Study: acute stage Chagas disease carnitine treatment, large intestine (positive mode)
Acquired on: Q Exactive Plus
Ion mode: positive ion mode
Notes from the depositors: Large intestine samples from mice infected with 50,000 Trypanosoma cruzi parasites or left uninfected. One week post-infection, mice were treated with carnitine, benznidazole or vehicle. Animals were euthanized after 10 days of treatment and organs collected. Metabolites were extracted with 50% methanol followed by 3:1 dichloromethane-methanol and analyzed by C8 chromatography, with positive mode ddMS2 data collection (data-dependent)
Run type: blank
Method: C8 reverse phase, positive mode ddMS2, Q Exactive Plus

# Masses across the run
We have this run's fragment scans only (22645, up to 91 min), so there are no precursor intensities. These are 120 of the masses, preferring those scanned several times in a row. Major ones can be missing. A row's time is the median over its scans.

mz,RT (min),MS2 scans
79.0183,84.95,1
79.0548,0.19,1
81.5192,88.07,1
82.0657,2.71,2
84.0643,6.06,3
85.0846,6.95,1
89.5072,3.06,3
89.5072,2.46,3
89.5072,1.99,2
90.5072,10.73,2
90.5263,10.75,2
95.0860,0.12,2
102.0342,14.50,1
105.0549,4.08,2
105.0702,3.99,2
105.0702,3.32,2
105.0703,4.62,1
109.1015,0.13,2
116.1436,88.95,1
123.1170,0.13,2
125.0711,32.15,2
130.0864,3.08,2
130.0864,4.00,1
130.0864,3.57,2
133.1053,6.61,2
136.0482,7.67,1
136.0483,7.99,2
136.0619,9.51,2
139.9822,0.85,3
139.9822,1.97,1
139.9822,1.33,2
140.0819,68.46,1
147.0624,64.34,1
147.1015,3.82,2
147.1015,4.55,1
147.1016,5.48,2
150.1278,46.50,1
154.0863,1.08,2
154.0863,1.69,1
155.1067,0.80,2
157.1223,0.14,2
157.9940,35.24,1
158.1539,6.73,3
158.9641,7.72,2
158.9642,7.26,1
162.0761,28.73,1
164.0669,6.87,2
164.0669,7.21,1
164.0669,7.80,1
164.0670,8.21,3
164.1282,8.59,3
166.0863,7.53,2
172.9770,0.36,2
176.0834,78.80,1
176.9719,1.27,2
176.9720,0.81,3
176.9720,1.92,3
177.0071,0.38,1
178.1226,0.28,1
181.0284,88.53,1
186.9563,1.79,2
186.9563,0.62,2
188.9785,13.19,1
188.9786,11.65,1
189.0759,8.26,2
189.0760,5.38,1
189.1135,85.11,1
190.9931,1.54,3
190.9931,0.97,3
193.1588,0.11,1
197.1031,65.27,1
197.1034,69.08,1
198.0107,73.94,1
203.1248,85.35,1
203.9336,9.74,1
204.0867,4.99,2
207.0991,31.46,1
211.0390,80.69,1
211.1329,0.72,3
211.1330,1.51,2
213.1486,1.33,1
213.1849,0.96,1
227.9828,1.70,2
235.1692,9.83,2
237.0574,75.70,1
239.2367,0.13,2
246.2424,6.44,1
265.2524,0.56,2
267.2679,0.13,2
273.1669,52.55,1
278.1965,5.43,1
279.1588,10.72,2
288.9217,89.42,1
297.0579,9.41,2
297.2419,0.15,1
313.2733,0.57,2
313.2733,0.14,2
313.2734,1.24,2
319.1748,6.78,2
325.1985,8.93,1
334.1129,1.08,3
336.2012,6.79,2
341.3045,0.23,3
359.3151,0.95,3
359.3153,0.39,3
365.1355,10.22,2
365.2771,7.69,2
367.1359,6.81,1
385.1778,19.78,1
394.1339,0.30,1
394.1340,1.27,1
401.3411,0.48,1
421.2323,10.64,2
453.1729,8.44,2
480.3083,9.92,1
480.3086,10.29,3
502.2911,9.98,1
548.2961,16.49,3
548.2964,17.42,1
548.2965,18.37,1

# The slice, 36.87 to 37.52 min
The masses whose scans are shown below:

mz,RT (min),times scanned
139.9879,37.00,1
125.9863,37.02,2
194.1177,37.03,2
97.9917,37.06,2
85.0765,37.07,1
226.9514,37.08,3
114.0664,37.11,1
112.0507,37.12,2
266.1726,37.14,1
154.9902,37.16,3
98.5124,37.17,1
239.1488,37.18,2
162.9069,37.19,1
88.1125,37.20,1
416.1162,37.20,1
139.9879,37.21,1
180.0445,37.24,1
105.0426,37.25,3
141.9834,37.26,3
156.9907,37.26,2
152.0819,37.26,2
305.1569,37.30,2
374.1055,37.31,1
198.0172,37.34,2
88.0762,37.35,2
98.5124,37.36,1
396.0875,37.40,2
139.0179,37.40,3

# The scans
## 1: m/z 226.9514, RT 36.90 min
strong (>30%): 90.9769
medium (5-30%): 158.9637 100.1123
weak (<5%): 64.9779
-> Likely salt cluster ion.

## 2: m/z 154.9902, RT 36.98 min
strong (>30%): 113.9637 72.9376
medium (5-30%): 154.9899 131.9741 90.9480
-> Likely inorganic or metal-containing ion.

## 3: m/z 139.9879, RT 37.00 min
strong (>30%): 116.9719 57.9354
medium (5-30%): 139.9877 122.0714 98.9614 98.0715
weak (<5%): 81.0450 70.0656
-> Unassigned.

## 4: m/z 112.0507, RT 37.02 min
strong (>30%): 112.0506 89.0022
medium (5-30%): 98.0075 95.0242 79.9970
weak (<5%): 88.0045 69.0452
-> Tentative composition C4H6N3O+. Some main peaks are unassigned, so the spectrum may be mixed.

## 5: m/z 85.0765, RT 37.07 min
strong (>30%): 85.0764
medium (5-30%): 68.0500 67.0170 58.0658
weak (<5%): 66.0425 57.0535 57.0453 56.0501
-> Neutral losses: NH3 to 68.0500, HCN to 58.0658.

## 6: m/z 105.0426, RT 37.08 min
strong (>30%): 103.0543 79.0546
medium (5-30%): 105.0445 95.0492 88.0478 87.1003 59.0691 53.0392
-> Unassigned.

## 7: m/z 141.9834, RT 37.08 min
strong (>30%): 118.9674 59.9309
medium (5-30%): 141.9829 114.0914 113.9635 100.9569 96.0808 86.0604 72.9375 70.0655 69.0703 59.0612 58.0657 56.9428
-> Not annotated.

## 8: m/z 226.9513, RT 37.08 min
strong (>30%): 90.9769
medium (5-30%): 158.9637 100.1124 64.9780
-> Likely salt cluster ion.

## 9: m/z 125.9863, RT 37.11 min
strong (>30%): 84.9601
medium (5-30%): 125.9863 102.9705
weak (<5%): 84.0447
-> Reads as calcium adduct ion (CaC3H4NO2+).

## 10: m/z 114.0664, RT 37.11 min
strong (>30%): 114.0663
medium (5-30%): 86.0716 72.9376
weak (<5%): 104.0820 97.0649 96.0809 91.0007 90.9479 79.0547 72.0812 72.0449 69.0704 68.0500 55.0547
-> [M+H]+ of C4H7N3O; a weak lead is Creatinine, CN1CC(=O)NC1=N or something close to it.

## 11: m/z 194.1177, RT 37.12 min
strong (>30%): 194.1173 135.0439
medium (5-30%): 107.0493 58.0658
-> Tentatively (4-carboxyphenyl)methyl-trimethylazanium, C[N+](C)(C)Cc1ccc(C(=O)O)cc1 (C11H16NO2, [M]+).
Peak assignments: 58.0658 = C3H8N+; 107.0493 = C7H7O+; 135.0439 = C8H7O2+; 194.1173 = C11H16NO2+ precursor
Structure candidates for C11H16NO2 [M]+, most likely first: 58% (4-carboxyphenyl)methyl-trimethylazanium, C[N+](C)(C)Cc1ccc(C(=O)O)cc1; 6% (3-carboxyphenyl)methyl-trimethylazanium, C[N+](C)(C)Cc1cccc(C(=O)O)c1; 36% not listed

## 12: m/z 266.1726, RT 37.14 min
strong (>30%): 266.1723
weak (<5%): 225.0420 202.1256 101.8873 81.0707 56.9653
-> Ion formula C13H25NNaO3+; adduct and structure open. Another ion of the same compound would help confirm this.

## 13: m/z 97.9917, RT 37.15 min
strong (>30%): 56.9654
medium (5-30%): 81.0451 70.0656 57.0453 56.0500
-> Unassigned.

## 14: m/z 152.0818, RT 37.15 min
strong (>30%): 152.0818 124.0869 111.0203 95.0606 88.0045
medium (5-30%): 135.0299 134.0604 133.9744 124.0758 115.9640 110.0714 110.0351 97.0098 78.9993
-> Tentative composition C7H10N3O+.

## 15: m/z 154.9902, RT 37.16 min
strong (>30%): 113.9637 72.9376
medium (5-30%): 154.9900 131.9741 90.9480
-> Likely inorganic or metal-containing ion.

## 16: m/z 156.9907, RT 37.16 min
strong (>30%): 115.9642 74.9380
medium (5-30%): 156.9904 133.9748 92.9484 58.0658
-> Likely inorganic or metal-containing ion.

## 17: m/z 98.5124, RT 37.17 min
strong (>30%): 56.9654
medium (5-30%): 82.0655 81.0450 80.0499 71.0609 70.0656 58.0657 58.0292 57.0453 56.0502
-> Not annotated.

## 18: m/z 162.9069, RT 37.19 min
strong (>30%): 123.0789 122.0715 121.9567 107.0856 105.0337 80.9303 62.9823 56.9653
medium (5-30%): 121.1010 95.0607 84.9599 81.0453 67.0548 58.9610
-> Not annotated.

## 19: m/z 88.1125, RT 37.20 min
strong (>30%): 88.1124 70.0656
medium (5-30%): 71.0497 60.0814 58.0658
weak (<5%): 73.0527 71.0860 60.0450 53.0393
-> C5H14N+; most likely C5H13N as [M+H]+. No structure assigned.

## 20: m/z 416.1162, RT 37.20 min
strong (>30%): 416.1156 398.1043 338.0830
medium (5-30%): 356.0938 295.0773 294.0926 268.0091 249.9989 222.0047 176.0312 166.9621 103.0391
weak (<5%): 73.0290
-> C15H23NNaO11+; most likely C15H23NO11 as [M+Na]+. No structure assigned.

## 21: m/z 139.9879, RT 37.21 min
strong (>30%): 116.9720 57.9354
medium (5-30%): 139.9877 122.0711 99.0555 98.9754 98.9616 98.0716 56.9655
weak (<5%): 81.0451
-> No annotation.

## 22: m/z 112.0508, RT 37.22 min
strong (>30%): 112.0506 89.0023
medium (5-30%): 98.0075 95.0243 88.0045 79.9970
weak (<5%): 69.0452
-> Tentative composition C4H6N3O+. Some main peaks are unassigned, so the spectrum may be mixed.

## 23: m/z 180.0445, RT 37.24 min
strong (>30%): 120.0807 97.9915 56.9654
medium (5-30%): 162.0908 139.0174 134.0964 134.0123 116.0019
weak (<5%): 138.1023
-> Reads as calcium adduct ion (CaC6H10N3O+).

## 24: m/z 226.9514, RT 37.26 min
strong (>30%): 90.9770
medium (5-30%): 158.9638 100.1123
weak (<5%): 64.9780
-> Likely salt cluster ion.

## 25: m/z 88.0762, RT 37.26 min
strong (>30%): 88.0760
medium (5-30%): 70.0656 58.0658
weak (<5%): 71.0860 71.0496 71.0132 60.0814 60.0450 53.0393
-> C4H10NO+; most likely C4H9NO as [M+H]+. No structure assigned.
Peak assignments: 53.0393 = C4H5+; 58.0658 = C3H8N+; 60.0450 = C2H6NO+; 60.0814 = C3H10N+; 70.0656 = C4H8N+; 71.0496 = C4H7O+; 88.0760 = C4H10NO+ precursor
Structure candidates for C4H9NO [M+H]+, most likely first: 7% 2-methylazetidin-2-ol, CC1(O)CCN1; 5% 3-aminobut-3-en-2-ol, C=C(N)C(C)O; 3% 1-imino-2-methylpropan-2-ol, CC(C)(O)C=N; 85% not listed

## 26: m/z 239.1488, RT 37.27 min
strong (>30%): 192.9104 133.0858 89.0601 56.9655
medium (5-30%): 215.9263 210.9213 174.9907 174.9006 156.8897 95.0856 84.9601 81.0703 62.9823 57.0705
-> Tentatively pentaethylene glycol, OCCOCCOCCOCCOCCO (C10H22O6, [M+H]+).
Peak assignments: 57.0705 = C4H9+; 81.0703 = C6H9+; 89.0601 = C4H9O2+; 95.0856 = C7H11+; 133.0858 = C6H13O3+
Structure candidates for C10H22O6 [M+H]+, most likely first: 63% pentaethylene glycol, OCCOCCOCCOCCOCCO; 37% not listed

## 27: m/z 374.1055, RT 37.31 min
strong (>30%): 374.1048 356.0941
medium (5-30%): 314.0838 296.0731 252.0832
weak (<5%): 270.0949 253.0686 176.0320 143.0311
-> C13H21NNaO10+; most likely C13H21NO10 as [M+Na]+. No structure assigned.

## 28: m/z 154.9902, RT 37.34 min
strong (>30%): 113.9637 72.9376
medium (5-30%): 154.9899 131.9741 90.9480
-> Likely inorganic or metal-containing ion.

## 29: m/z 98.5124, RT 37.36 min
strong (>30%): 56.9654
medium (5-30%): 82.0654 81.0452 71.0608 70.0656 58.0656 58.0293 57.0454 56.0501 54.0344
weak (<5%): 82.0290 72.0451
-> Unassigned.

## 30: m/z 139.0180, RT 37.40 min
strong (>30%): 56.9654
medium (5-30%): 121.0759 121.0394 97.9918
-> Reads as calcium adduct ion (CaC4H7N2O+).

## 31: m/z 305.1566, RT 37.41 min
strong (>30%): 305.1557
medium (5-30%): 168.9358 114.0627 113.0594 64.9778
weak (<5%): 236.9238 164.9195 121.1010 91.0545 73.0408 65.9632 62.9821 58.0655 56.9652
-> Low-mass fragments fit 121.1010 C9H13+, 113.0594 C6H9O2+, 91.0545 C7H7+, 58.0655 C3H8N+.

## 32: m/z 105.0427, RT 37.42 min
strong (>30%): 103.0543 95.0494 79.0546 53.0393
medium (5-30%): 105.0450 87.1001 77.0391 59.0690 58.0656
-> Unknown.

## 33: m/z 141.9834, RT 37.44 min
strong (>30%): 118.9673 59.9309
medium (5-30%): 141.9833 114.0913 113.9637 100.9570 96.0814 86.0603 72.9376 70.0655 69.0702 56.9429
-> Not annotated.

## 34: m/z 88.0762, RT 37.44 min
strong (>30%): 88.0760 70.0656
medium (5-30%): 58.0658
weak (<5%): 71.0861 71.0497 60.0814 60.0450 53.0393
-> C4H10NO+; most likely C4H9NO as [M+H]+. No structure assigned.
Peak assignments: 53.0393 = C4H5+; 58.0658 = C3H8N+; 60.0450 = C2H6NO+; 60.0814 = C3H10N+; 70.0656 = C4H8N+; 71.0497 = C4H7O+; 88.0760 = C4H10NO+ precursor
Structure candidates for C4H9NO [M+H]+, most likely first: 7% 2-methylazetidin-2-ol, CC1(O)CCN1; 5% 3-aminobut-3-en-2-ol, C=C(N)C(C)O; 3% 1-imino-2-methylpropan-2-ol, CC(C)(O)C=N; 85% not listed

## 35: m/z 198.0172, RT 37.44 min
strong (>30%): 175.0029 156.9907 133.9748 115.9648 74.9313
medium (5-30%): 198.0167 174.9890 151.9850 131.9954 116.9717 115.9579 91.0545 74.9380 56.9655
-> Likely inorganic or metal-containing ion.

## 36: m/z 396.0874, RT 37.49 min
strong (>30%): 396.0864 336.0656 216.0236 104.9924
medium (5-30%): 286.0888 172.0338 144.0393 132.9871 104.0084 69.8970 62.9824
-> Tentative formulas, best first: C14H23NO8PS+ 0.09. Neutral losses: C2H4O2 to 336.0656, C6H12O6 to 216.0236.

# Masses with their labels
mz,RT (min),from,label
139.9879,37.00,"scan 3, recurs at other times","unassigned (perhaps background, or a peak's tail)"
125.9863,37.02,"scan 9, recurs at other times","probably a calcium adduct ion (perhaps background, or a peak's tail)"
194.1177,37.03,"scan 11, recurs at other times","tentatively (4-carboxyphenyl)methyl-trimethylazanium, C11H16NO2 [M]+, usually a lab contaminant (perhaps background, or a peak's tail)"
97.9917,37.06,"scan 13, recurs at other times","unassigned (perhaps background, or a peak's tail)"
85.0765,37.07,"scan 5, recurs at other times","unassigned (perhaps background, or a peak's tail)"
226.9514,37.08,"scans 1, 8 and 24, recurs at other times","probably a salt cluster ion (perhaps background, or a peak's tail)"
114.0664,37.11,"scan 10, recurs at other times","tentatively Creatinine or an isomer, C4H7N3O [M+H]+ (perhaps background, or a peak's tail)"
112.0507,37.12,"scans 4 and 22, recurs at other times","tentatively C4H6N3O+ (the spectrum may be mixed) (perhaps background, or a peak's tail)"
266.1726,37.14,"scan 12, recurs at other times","probably C13H25NNaO3+ (perhaps background, or a peak's tail)"
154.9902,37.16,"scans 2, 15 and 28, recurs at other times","probably an inorganic or metal-containing ion (perhaps background, or a peak's tail)"
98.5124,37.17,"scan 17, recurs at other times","unassigned (perhaps background, or a peak's tail)"
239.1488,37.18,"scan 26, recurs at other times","tentatively pentaethylene glycol, C10H22O6 [M+H]+, usually a lab contaminant (perhaps background, or a peak's tail)"
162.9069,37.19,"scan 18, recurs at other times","unassigned (perhaps background, or a peak's tail)"
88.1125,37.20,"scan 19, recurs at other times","probably C5H13N [M+H]+ (perhaps background, or a peak's tail)"
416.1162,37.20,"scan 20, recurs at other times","probably C15H23NO11 [M+Na]+ (perhaps background, or a peak's tail)"
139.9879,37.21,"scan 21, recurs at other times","unassigned (perhaps background, or a peak's tail)"
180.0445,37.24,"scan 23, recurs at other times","probably a calcium adduct ion (perhaps background, or a peak's tail)"
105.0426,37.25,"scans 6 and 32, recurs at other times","unassigned (perhaps background, or a peak's tail)"
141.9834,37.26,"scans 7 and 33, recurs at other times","unassigned (perhaps background, or a peak's tail)"
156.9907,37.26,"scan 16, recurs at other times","probably an inorganic or metal-containing ion (perhaps background, or a peak's tail)"
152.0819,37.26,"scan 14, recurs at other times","tentatively C7H10N3O+ (perhaps background, or a peak's tail)"
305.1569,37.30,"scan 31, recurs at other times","unassigned (perhaps background, or a peak's tail)"
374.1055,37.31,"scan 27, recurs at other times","probably C13H21NO10 [M+Na]+ (perhaps background, or a peak's tail)"
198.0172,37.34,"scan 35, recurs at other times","probably an inorganic or metal-containing ion (perhaps background, or a peak's tail)"
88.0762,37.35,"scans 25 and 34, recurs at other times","probably C4H9NO [M+H]+ (perhaps background, or a peak's tail)"
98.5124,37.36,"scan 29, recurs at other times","unassigned (perhaps background, or a peak's tail)"
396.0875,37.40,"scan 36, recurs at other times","unassigned (perhaps background, or a peak's tail)"
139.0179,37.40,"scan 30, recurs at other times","probably a calcium adduct ion (perhaps background, or a peak's tail)"